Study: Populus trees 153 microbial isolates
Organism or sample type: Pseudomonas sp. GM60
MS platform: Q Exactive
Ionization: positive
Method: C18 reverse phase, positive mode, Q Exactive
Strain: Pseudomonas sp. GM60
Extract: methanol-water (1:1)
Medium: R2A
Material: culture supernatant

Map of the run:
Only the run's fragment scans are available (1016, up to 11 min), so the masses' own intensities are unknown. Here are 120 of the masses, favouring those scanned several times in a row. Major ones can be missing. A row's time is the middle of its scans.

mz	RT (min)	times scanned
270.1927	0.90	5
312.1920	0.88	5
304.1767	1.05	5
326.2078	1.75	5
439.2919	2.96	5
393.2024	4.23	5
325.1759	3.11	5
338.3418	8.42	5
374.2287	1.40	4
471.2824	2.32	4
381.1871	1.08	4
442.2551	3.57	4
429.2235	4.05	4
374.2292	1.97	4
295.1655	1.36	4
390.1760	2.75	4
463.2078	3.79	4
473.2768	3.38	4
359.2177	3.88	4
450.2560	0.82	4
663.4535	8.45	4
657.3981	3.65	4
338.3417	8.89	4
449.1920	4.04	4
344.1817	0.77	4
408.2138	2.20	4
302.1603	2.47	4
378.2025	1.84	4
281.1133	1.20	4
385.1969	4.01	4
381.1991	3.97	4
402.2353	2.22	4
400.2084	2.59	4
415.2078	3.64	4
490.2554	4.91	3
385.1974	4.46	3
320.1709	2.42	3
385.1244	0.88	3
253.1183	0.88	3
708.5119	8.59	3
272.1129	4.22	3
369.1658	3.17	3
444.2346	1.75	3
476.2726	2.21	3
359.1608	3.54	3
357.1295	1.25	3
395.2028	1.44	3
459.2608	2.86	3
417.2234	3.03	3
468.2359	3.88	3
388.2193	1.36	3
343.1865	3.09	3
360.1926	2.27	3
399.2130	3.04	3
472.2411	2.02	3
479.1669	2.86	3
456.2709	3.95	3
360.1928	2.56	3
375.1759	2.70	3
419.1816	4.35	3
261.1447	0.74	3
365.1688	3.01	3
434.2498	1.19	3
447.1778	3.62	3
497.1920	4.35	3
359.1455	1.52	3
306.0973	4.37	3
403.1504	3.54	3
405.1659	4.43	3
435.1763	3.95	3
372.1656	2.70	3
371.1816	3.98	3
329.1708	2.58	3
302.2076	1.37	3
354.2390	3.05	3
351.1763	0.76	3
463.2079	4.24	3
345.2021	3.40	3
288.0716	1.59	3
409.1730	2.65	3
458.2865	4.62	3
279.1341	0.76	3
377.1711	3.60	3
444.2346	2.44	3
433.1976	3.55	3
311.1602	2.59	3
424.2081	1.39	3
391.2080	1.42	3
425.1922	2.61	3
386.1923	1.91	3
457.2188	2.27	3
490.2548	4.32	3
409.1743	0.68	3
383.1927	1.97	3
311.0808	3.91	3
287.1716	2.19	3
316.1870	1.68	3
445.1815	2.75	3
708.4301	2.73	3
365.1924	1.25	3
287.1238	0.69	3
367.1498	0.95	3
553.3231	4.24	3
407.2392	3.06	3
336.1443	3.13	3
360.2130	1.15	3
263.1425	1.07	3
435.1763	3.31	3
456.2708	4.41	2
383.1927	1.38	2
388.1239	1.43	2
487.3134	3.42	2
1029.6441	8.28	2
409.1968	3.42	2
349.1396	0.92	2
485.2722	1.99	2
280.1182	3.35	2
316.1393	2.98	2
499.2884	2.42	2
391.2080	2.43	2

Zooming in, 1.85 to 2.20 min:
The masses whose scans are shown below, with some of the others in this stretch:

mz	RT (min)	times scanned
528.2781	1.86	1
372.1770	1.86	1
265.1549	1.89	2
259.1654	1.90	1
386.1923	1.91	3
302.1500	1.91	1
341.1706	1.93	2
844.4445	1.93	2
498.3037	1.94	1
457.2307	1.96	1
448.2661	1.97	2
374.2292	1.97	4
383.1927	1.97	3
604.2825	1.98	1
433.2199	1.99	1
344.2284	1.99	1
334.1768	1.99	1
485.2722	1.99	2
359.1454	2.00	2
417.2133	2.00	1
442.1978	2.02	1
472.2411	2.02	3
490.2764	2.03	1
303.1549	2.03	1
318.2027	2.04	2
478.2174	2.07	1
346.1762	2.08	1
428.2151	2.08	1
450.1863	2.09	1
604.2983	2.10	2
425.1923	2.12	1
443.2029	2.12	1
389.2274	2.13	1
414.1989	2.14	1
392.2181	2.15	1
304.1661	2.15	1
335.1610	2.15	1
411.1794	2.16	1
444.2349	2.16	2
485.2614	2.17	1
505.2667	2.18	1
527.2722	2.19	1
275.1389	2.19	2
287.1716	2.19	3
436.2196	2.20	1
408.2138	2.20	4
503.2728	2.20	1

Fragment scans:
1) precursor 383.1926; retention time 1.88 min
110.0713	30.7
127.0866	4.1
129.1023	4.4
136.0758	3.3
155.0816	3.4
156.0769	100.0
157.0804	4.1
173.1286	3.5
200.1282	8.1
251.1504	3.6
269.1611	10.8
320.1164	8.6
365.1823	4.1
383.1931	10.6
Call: Ion C17H27N4O6+, likely [M+H]+ of C17H26N4O6; structure open. (p = 0.96).
Chance of each structure for C17H26N4O6 [M+H]+: CC(C)CC(NC(=O)CCCC(=O)O)C(=O)NC(Cc1cnc[nH]1)C(=O)O (in silico): 0.14; not listed: 0.86
Peak formulas, by exact mass: 110.0713 C5H8N3+; 127.0866 C6H11N2O+; 156.0769 C6H10N3O2+; 200.1282 C10H18NO3+; 269.1611 C12H21N4O3+; 365.1823 C17H25N4O5+ (loss of H2O); 383.1931 C17H27N4O6+ (precursor)

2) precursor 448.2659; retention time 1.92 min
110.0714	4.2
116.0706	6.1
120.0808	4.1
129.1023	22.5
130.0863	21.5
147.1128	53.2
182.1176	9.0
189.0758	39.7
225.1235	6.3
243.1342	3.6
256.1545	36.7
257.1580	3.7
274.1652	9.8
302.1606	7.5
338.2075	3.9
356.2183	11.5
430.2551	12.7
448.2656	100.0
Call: Tentative composition C20H38N3O8+. (p = 0.62).
Peak formulas, by exact mass: 110.0714 C5H8N3+; 116.0706 C5H10NO2+; 130.0863 C6H12NO2+; 147.1128 C6H15N2O2+; 182.1176 C10H16NO2+; 189.0758 C8H13O5+; 225.1235 C11H17N2O3+; 243.1342 C11H19N2O4+; 256.1545 C13H22NO4+; 274.1652 C13H24NO5+; 302.1606 C14H24NO6+; 338.2075 C17H28N3O4+; 356.2183 C17H30N3O5+ (loss of C3H8O3); 430.2551 C20H36N3O7+ (loss of H2O); 448.2656 C20H38N3O8+ (precursor)

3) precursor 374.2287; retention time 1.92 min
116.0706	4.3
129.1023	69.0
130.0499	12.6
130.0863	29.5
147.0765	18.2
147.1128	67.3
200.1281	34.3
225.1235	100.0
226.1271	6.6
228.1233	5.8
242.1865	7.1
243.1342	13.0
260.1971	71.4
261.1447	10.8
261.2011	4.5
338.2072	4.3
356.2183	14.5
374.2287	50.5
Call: Ion C17H32N3O6+, likely [M+H]+ of C17H31N3O6; structure open. (p = 0.99).
Peak formulas, by exact mass: 116.0706 C5H10NO2+; 130.0499 C5H8NO3+; 130.0863 C6H12NO2+; 147.0765 C5H11N2O3+; 147.1128 C6H15N2O2+; 200.1281 C10H18NO3+; 225.1235 C11H17N2O3+; 228.1233 C11H18NO4+; 242.1865 C12H24N3O2+; 243.1342 C11H19N2O4+; 260.1971 C12H26N3O3+; 261.1447 C11H21N2O5+; 338.2072 C17H28N3O4+ (loss of 2 H2O); 356.2183 C17H30N3O5+ (loss of H2O); 374.2287 C17H32N3O6+ (precursor)

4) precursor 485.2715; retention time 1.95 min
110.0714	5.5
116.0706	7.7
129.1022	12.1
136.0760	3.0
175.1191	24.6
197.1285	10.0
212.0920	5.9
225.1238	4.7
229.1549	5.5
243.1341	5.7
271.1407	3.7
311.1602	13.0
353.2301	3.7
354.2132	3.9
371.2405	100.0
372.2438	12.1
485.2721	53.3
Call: Tentative composition C21H37N6O7+. (p = 0.59).
Peak formulas, by exact mass: 110.0714 C5H8N3+; 116.0706 C5H10NO2+; 175.1191 C6H15N4O2+; 197.1285 C10H17N2O2+; 212.0920 C10H14NO4+; 225.1238 C11H17N2O3+; 229.1549 C11H21N2O3+; 243.1341 C11H19N2O4+; 311.1602 C15H23N2O5+; 371.2405 C16H31N6O4+; 485.2721 C21H37N6O7+ (precursor)

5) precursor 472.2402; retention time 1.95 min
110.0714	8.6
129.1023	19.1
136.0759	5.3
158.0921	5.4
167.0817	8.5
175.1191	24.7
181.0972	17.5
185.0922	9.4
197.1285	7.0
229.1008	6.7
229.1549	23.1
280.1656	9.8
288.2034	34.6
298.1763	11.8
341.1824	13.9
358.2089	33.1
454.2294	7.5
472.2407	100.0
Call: Tentative composition C20H34N5O8+. This scan alone may not settle the call. (p = 0.71).
Peak formulas, by exact mass: 110.0714 C5H8N3+; 136.0759 C8H10NO+; 158.0921 C6H12N3O2+; 167.0817 C8H11N2O2+; 175.1191 C6H15N4O2+; 181.0972 C9H13N2O2+; 185.0922 C8H13N2O3+; 197.1285 C10H17N2O2+; 229.1549 C11H21N2O3+; 280.1656 C14H22N3O3+; 288.2034 C12H26N5O3+; 298.1763 C14H24N3O4+; 341.1824 C15H25N4O5+; 358.2089 C15H28N5O5+; 454.2294 C20H32N5O7+ (loss of H2O); 472.2407 C20H34N5O8+ (precursor)

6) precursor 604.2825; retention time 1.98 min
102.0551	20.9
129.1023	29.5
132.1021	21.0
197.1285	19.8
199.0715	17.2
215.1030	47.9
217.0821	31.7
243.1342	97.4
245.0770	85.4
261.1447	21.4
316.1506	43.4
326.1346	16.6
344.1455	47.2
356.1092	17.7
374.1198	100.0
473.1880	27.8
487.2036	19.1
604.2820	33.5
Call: Ion C25H42N5O12+, likely [M+H]+ of C25H41N5O12; structure open. (p = 1.00). Likely class: Carboxylic acids and derivatives.
Peak formulas, by exact mass: 102.0551 C4H8NO2+; 132.1021 C6H14NO2+; 197.1285 C10H17N2O2+; 199.0715 C8H11N2O4+; 215.1030 C9H15N2O4+; 217.0821 C8H13N2O5+; 243.1342 C11H19N2O4+; 245.0770 C9H13N2O6+; 261.1447 C11H21N2O5+; 316.1506 C13H22N3O6+; 326.1346 C14H20N3O6+; 344.1455 C14H22N3O7+; 356.1092 C14H18N3O8+; 374.1198 C14H20N3O9+; 473.1880 C19H29N4O10+; 487.2036 C20H31N4O10+; 604.2820 C25H42N5O12+ (precursor)

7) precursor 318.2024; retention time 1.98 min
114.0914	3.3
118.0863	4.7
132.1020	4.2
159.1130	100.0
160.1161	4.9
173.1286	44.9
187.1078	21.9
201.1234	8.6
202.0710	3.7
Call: Ion C14H28N3O5+, likely [M+H]+ of C14H27N3O5; structure open. (p = 0.99). Likely class: Carboxylic acids and derivatives.
Chance of each structure for C14H27N3O5 [M+H]+: Ser-Val-Leu, CC(C)CC(NC(=O)C(NC(=O)C(N)CO)C(C)C)C(=O)O: 0.25; Ser-Val-Ile, CCC(C)C(NC(=O)C(NC(=O)C(N)CO)C(C)C)C(=O)O: 0.12; not listed: 0.63
Peak formulas, by exact mass: 118.0863 C5H12NO2+; 132.1020 C6H14NO2+; 159.1130 C7H15N2O2+; 173.1286 C8H17N2O2+; 187.1078 C8H15N2O3+; 201.1234 C9H17N2O3+

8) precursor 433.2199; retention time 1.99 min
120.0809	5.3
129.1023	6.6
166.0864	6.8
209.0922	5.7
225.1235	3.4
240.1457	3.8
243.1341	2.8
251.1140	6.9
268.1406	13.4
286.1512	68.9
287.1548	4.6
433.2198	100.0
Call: Ion C20H29N6O5+, likely [M+H]+ of C20H28N6O5; structure open. (p = 0.86). Likely class: Polypeptides.
Peak formulas, by exact mass: 166.0864 C9H12NO2+; 209.0922 C10H13N2O3+; 225.1235 C11H17N2O3+; 240.1457 C10H18N5O2+; 251.1140 C11H15N4O3+; 268.1406 C11H18N5O3+; 286.1512 C11H20N5O4+; 433.2198 C20H29N6O5+ (precursor)

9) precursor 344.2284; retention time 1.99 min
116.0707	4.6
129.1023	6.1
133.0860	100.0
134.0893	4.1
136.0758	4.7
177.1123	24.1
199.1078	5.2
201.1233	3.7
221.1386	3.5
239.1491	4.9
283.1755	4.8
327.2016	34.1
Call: Likely heptaethylene glycol, OCCOCCOCCOCCOCCOCCOCCO (C14H30O8, [M+NH4]+). (p = 0.79). Likely class: Organooxygen compounds.
Chance of each structure for C14H30O8 [M+NH4]+: heptaethylene glycol, OCCOCCOCCOCCOCCOCCOCCO: 0.79; not listed: 0.21
Peak formulas, by exact mass: 133.0860 C6H13O3+; 177.1123 C8H17O4+; 239.1491 C10H23O6+; 283.1755 C12H27O7+ (loss of C2H7NO); 327.2016 C14H31O8+ (loss of NH3)

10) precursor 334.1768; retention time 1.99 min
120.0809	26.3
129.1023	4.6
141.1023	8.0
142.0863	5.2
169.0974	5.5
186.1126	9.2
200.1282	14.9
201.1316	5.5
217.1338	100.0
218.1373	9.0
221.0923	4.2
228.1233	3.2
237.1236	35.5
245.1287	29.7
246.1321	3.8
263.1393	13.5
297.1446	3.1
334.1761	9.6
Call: [M+H]+ of C17H23N3O4; a weak lead is Pro-Phe-Ala, CC(NC(=O)C(Cc1ccccc1)NC(=O)C1CCCN1)C(=O)O or something close to it. (p = 0.52). Likely class: Polypeptides.
Chance of each structure for C17H23N3O4 [M+H]+: Pro-Phe-Ala, CC(NC(=O)C(Cc1ccccc1)NC(=O)C1CCCN1)C(=O)O: 0.37; not listed: 0.63
Peak formulas, by exact mass: 141.1023 C7H13N2O+; 142.0863 C7H12NO2+; 169.0974 C8H13N2O2+; 186.1126 C9H16NO3+; 200.1282 C10H18NO3+; 217.1338 C13H17N2O+; 221.0923 C11H13N2O3+; 237.1236 C12H17N2O3+ (loss of C5H7NO); 245.1287 C14H17N2O2+ (loss of C3H7NO2); 263.1393 C14H19N2O3+ (loss of C3H5NO); 334.1761 C17H24N3O4+ (precursor)

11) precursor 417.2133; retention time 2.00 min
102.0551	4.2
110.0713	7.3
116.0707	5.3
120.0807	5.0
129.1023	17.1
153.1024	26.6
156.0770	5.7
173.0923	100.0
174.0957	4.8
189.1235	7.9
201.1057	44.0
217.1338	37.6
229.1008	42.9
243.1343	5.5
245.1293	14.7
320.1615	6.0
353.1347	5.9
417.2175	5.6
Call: Ion C21H29N4O5+, likely [M+H]+ of C21H28N4O5; structure open. This scan alone may not settle the call. (p = 0.87).
Chance of each structure for C21H28N4O5 [M+H]+: O=C(O)CNC(=O)C1CCCN1C(=O)C(Cc1ccccc1)NC(=O)C1CCCN1: 0.42; not listed: 0.58
Peak formulas, by exact mass: 102.0551 C4H8NO2+; 110.0713 C5H8N3+; 116.0707 C5H10NO2+; 153.1024 C8H13N2O+; 156.0770 C6H10N3O2+; 173.0923 C7H13N2O3+; 189.1235 C8H17N2O3+; 217.1338 C13H17N2O+; 229.1008 C18H13+; 243.1343 C11H19N2O4+; 245.1293 C14H17N2O2+; 320.1615 C16H22N3O4+ (loss of C5H7NO); 417.2175 C21H29N4O5+ (precursor)

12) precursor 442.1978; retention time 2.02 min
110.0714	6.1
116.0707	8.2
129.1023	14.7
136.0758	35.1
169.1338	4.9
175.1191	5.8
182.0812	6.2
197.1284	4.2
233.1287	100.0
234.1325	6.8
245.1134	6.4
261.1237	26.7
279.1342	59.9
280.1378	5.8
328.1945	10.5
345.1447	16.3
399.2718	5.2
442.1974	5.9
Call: [M+H]+ of C23H27N3O6; a weak lead is Pro-Tyr-Tyr, O=C(O)C(Cc1ccc(O)cc1)NC(=O)C(Cc1ccc(O)cc1)NC(=O)C1CCCN1 or something close to it. (p = 0.52). Likely class: Polypeptides.
Chance of each structure for C23H27N3O6 [M+H]+: Pro-Tyr-Tyr, O=C(O)C(Cc1ccc(O)cc1)NC(=O)C(Cc1ccc(O)cc1)NC(=O)C1CCCN1: 0.38; not listed: 0.62
Peak formulas, by exact mass: 110.0714 C5H8N3+; 116.0707 C5H10NO2+; 136.0758 C8H10NO+; 169.1338 C9H17N2O+; 182.0812 C9H12NO3+; 197.1284 C10H17N2O2+; 233.1287 C13H17N2O2+; 245.1134 C10H17N2O5+; 261.1237 C14H17N2O3+; 279.1342 C14H19N2O4+; 345.1447 C18H21N2O5+ (loss of C5H7NO); 442.1974 C23H28N3O6+ (precursor)

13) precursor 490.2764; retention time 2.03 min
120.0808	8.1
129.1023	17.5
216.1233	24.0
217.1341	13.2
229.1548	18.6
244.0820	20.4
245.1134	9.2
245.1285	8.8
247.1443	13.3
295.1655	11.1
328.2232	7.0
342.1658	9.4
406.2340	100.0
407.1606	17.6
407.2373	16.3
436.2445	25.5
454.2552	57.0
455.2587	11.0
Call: Tentative composition C22H40N3O9+. (p = 0.75).
Peak formulas, by exact mass: 216.1233 C10H18NO4+; 217.1341 C13H17N2O+; 229.1548 C11H21N2O3+; 244.0820 C10H14NO6+; 245.1134 C10H17N2O5+; 245.1285 C14H17N2O2+; 247.1443 C14H19N2O2+; 295.1655 C15H23N2O4+; 328.2232 C16H30N3O4+; 342.1658 C15H24N3O6+; 406.2340 C21H32N3O5+; 436.2445 C22H34N3O6+ (loss of 3 H2O); 454.2552 C22H36N3O7+ (loss of 2 H2O)

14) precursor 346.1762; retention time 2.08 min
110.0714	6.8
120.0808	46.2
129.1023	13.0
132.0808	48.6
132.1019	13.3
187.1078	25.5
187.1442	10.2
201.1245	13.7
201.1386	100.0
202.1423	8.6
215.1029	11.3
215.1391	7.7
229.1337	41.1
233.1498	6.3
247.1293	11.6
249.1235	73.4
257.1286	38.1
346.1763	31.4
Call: Tentative composition C18H24N3O4+. Another ion of the same compound would help confirm this. (p = 0.81).
Peak formulas, by exact mass: 110.0714 C5H8N3+; 132.0808 C9H10N+; 132.1019 C6H14NO2+; 187.1078 C8H15N2O3+; 187.1442 C9H19N2O2+; 201.1245 C9H17N2O3+; 201.1386 C13H17N2+; 215.1029 C9H15N2O4+; 215.1391 C10H19N2O3+; 229.1337 C14H17N2O+; 249.1235 C13H17N2O3+ (loss of C5H7NO); 257.1286 C15H17N2O2+ (loss of C3H7NO2); 346.1763 C18H24N3O4+ (precursor)

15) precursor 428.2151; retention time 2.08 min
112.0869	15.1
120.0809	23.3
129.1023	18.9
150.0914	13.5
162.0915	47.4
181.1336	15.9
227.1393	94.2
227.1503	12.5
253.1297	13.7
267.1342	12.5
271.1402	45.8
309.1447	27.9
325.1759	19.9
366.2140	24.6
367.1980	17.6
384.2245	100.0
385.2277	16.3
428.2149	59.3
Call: Tentative composition C21H31N3NaO5+. Another ion of the same compound would help confirm this. (p = 0.70).
Peak formulas, by exact mass: 112.0869 C5H10N3+; 150.0914 C9H12NO+; 162.0915 C10H12NO+; 181.1336 C10H17N2O+; 227.1393 C11H19N2O3+; 267.1342 C13H19N2O4+; 309.1447 C15H21N2O5+; 325.1759 C16H25N2O5+; 384.2245 C20H31N3NaO3+ (loss of CO2); 428.2149 C21H31N3NaO5+ (precursor)

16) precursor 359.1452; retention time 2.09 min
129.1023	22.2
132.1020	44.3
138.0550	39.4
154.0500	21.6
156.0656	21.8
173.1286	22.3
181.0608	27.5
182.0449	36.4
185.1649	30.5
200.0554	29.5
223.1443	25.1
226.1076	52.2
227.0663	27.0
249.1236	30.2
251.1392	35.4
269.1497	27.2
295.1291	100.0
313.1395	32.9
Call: Ion C15H23N2O8+, likely [M+H]+ of C15H22N2O8; structure open. (p = 0.93). Likely class: Carboxylic acids and derivatives.
Peak formulas, by exact mass: 132.1020 C6H14NO2+; 138.0550 C7H8NO2+; 154.0500 C7H8NO3+; 156.0656 C7H10NO3+; 173.1286 C8H17N2O2+; 181.0608 C8H9N2O3+; 182.0449 C8H8NO4+; 200.0554 C8H10NO5+; 223.1443 C12H19N2O2+; 226.1076 C11H16NO4+; 227.0663 C9H11N2O5+; 249.1236 C13H17N2O3+; 251.1392 C13H19N2O3+; 269.1497 C13H21N2O4+ (loss of C2H2O4); 295.1291 C14H19N2O5+ (loss of CH2O2 + H2O); 313.1395 C14H21N2O6+ (loss of CH2O2)

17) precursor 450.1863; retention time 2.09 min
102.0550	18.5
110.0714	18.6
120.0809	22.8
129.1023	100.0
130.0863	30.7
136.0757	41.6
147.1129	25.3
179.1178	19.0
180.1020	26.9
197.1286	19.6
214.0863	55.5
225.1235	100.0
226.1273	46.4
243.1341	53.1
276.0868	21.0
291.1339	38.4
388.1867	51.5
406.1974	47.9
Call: Precursor loses CO2 to 406.1974. By mass alone: 147.1129 C6H15N2O2+, 136.0757 C8H10NO+, 130.0863 C6H12NO2+, 110.0714 C5H8N3+, 102.0550 C4H8NO2+. Often a marker: 136.0757 (tyrosine immonium), 110.0714 (histidine immonium); isomers are possible.

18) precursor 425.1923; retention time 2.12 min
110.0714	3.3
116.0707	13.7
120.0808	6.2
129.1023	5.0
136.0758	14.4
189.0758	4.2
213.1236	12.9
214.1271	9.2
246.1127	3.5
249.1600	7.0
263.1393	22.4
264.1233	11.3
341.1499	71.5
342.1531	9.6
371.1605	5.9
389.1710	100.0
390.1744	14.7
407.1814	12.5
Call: Ion C20H29N2O8+, likely [M+H]+ of C20H28N2O8; structure open. (p = 0.90). Likely class: Carboxylic acids and derivatives.
Chance of each structure for C20H28N2O8 [M+H]+: O=C(O)C(Cc1ccccc1)NC(=O)C1CCCN1CC(=O)C(O)C(O)C(O)CO (in silico): 0.07; O=C(O)C(Cc1ccccc1)NC(=O)C1CCCN1CC1(O)OC(CO)C(O)C1O (in silico): 0.06; not listed: 0.87
Peak formulas, by exact mass: 116.0707 C5H10NO2+; 136.0758 C8H10NO+; 189.0758 C8H13O5+; 213.1236 C10H17N2O3+; 249.1600 C14H21N2O2+; 263.1393 C14H19N2O3+; 264.1233 C14H18NO4+; 341.1499 C19H21N2O4+; 371.1605 C20H23N2O5+ (loss of 3 H2O); 389.1710 C20H25N2O6+ (loss of 2 H2O); 407.1814 C20H27N2O7+ (loss of H2O)

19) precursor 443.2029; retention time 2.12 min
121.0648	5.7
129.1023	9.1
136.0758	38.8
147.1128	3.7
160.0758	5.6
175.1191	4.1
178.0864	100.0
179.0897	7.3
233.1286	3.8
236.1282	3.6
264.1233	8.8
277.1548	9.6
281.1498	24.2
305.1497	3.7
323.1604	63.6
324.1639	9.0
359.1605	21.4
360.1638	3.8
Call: Ion C20H31N2O9+, likely [M+H]+ of C20H30N2O9; structure open. (p = 0.88).
Peak formulas, by exact mass: 121.0648 C8H9O+; 136.0758 C8H10NO+; 160.0758 C10H10NO+; 178.0864 C10H12NO2+; 264.1233 C14H18NO4+; 277.1548 C15H21N2O3+; 281.1498 C14H21N2O4+; 323.1604 C16H23N2O5+; 359.1605 C19H23N2O5+

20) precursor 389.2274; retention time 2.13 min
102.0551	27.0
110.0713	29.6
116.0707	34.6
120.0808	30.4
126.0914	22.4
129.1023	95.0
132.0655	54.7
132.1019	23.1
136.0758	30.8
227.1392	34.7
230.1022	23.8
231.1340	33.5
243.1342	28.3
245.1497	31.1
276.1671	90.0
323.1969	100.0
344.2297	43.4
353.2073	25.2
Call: Ion C18H33N2O7+, likely [M+H]+ of C18H32N2O7; structure open. (p = 0.81).
Peak formulas, by exact mass: 102.0551 C4H8NO2+; 116.0707 C5H10NO2+; 126.0914 C7H12NO+; 132.0655 C5H10NO3+; 132.1019 C6H14NO2+; 136.0758 C8H10NO+; 227.1392 C11H19N2O3+; 230.1022 C10H16NO5+; 231.1340 C10H19N2O4+; 243.1342 C11H19N2O4+; 245.1497 C11H21N2O4+; 323.1969 C17H27N2O4+; 353.2073 C18H29N2O5+ (loss of 2 H2O)

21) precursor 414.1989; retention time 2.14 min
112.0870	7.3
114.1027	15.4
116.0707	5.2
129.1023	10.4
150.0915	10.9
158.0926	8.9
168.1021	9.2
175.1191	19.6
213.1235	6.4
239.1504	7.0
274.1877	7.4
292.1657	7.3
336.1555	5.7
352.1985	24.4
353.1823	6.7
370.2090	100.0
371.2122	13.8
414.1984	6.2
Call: Tentative composition C17H28N5O7+. The call may need more than this one scan. (p = 0.73).
Peak formulas, by exact mass: 112.0870 C5H10N3+; 114.1027 C5H12N3+; 116.0707 C5H10NO2+; 150.0915 C9H12NO+; 158.0926 C6H12N3O2+; 168.1021 C9H14NO2+; 175.1191 C6H15N4O2+; 213.1235 C10H17N2O3+; 239.1504 C11H19N4O2+; 274.1877 C11H24N5O3+; 292.1657 C15H22N3O3+; 336.1555 C16H22N3O5+ (loss of CH6N2O2); 352.1985 C16H26N5O4+ (loss of CH2O3); 353.1823 C16H25N4O5+ (loss of CH3NO2); 370.2090 C16H28N5O5+ (loss of CO2); 414.1984 C17H28N5O7+ (precursor)

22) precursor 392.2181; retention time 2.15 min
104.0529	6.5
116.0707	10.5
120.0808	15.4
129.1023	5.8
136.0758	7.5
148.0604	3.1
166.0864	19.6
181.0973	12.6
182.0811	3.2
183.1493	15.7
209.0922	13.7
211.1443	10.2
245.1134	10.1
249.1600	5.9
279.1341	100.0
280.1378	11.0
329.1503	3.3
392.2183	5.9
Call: [M+H]+ of C20H29N3O5; a weak lead is Ile-Pro-Tyr, CCC(C)C(N)C(=O)N1CCCC1C(=O)NC(Cc1ccc(O)cc1)C(=O)O or something close to it. (p = 0.52).
Chance of each structure for C20H29N3O5 [M+H]+: Ile-Pro-Tyr, CCC(C)C(N)C(=O)N1CCCC1C(=O)NC(Cc1ccc(O)cc1)C(=O)O: 0.15; Leu-Pro-Tyr, CC(C)CC(N)C(=O)N1CCCC1C(=O)NC(Cc1ccc(O)cc1)C(=O)O: 0.11; not listed: 0.74
Peak formulas, by exact mass: 116.0707 C5H10NO2+; 136.0758 C8H10NO+; 166.0864 C9H12NO2+; 181.0973 C9H13N2O2+; 183.1493 C10H19N2O+; 209.0922 C10H13N2O3+; 211.1443 C11H19N2O2+; 245.1134 C10H17N2O5+; 249.1600 C14H21N2O2+; 279.1341 C14H19N2O4+; 392.2183 C20H30N3O5+ (precursor)

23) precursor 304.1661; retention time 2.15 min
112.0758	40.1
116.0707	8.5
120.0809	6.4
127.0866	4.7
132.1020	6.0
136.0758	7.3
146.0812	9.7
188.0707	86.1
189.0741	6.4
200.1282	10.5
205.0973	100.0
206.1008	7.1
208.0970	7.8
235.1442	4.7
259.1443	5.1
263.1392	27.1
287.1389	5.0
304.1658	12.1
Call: Formula only (level 4): C16H21N3O3, [M+H]+.
Peak formulas, by exact mass: 112.0758 C6H10NO+; 116.0707 C5H10NO2+; 127.0866 C6H11N2O+; 132.1020 C6H14NO2+; 136.0758 C8H10NO+; 146.0812 C6H12NO3+; 188.0707 C11H10NO2+; 200.1282 C10H18NO3+; 205.0973 C11H13N2O2+ (loss of C5H9NO); 208.0970 C11H14NO3+ (loss of C5H8N2); 235.1442 C13H19N2O2+ (loss of C3H3NO); 259.1443 C15H19N2O2+ (loss of CH3NO); 263.1392 C14H19N2O3+ (loss of C2H3N); 287.1389 C16H19N2O3+ (loss of NH3); 304.1658 C16H22N3O3+ (precursor)

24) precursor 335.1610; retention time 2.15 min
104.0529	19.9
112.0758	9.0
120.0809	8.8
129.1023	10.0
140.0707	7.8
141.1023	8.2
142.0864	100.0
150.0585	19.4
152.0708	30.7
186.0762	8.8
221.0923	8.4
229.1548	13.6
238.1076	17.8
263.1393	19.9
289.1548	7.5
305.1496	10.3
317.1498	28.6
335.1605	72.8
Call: Ion C17H23N2O5+, likely [M+H]+ of C17H22N2O5; structure open. (p = 0.93). Likely class: Carboxylic acids and derivatives.
Peak formulas, by exact mass: 112.0758 C6H10NO+; 140.0707 C7H10NO2+; 141.1023 C7H13N2O+; 142.0864 C7H12NO2+; 152.0708 C8H10NO2+; 186.0762 C8H12NO4+; 221.0923 C11H13N2O3+; 238.1076 C12H16NO4+ (loss of C5H7NO); 263.1393 C14H19N2O3+ (loss of C3H4O2); 289.1548 C16H21N2O3+ (loss of CH2O2); 305.1496 C16H21N2O4+ (loss of CH2O); 317.1498 C17H21N2O4+ (loss of H2O); 335.1605 C17H23N2O5+ (precursor)

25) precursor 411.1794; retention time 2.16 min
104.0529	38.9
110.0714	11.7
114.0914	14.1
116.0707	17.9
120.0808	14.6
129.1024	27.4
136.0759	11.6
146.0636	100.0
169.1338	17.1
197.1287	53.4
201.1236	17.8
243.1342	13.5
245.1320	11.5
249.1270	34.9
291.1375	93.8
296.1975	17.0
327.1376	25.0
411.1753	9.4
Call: Ion C16H31N2O8S+, likely [M+H]+ of C16H30N2O8S; structure open. (p = 0.73).
Peak formulas, by exact mass: 104.0529 C4H10NS+; 114.0914 C6H12NO+; 116.0707 C5H10NO2+; 136.0759 C8H10NO+; 146.0636 C6H12NOS+; 169.1338 C9H17N2O+; 197.1287 C10H17N2O2+; 201.1236 C9H17N2O3+; 243.1342 C11H19N2O4+; 245.1320 C11H21N2O2S+; 249.1270 C10H21N2O3S+; 291.1375 C12H23N2O4S+; 327.1376 C15H23N2O4S+; 411.1753 C16H31N2O8S+ (precursor)

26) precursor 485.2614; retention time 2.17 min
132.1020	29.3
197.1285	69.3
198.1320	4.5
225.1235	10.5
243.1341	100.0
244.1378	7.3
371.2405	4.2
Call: Composition C22H37N4O8+; not identified further. (p = 0.98).
Peak formulas, by exact mass: 132.1020 C6H14NO2+; 197.1285 C10H17N2O2+; 225.1235 C11H17N2O3+; 243.1341 C11H19N2O4+

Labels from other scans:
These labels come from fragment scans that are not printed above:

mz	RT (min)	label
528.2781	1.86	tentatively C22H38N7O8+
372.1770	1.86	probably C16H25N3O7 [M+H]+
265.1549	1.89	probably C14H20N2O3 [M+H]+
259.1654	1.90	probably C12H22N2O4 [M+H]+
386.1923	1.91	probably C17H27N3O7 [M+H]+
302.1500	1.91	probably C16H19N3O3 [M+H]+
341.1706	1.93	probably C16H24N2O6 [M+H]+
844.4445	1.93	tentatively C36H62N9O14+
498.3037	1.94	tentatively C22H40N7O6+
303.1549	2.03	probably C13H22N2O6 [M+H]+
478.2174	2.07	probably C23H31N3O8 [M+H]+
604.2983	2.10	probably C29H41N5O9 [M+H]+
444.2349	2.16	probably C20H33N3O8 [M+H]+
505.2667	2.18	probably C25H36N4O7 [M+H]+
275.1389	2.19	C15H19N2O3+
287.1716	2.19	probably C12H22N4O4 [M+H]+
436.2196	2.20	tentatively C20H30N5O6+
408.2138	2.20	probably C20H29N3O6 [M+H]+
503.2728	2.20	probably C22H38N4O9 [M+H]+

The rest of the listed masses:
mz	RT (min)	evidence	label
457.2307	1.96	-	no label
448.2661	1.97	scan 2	tentatively C20H38N3O8+
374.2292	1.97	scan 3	probably C17H31N3O6 [M+H]+
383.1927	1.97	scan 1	probably C17H26N4O6 [M+H]+
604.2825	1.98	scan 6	probably C25H41N5O12 [M+H]+
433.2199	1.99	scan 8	probably C20H28N6O5 [M+H]+
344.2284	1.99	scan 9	likely heptaethylene glycol, C14H30O8 [M+NH4]+, usually a lab contaminant
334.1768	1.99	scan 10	tentatively Pro-Phe-Ala or an isomer, C17H23N3O4 [M+H]+
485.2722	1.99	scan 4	tentatively C21H37N6O7+
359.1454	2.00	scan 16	probably C15H22N2O8 [M+H]+
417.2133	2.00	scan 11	probably C21H28N4O5 [M+H]+
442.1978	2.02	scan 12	tentatively Pro-Tyr-Tyr or an isomer, C23H27N3O6 [M+H]+
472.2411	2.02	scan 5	tentatively C20H34N5O8+
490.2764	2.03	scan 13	tentatively C22H40N3O9+
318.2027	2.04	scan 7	probably C14H27N3O5 [M+H]+
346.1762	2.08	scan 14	tentatively C18H24N3O4+
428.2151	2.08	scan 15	tentatively C21H31N3NaO5+
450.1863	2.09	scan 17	no label
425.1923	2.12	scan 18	probably C20H28N2O8 [M+H]+
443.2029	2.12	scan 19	probably C20H30N2O9 [M+H]+
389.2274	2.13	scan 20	probably C18H32N2O7 [M+H]+
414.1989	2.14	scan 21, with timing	tentatively C17H28N5O7+, though it may just be [M+Na]+ of the molecule that gives 392.2181 (tentatively Ile-Pro-Tyr or an isomer)
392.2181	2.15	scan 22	tentatively Ile-Pro-Tyr or an isomer, C20H29N3O5 [M+H]+
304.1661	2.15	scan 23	probably C16H21N3O3 [M+H]+
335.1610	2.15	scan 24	probably C17H22N2O5 [M+H]+
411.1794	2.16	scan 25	probably C16H30N2O8S [M+H]+
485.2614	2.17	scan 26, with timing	probably [M+H-H2O]+ of the molecule that gives 503.2728 (C22H38N4O9)
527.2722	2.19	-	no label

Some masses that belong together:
- At 2.20 min, 2 masses probably come from one molecule, C22H38N4O9: 503.2728 [M+H]+ and 485.2614 [M+H-H2O]+.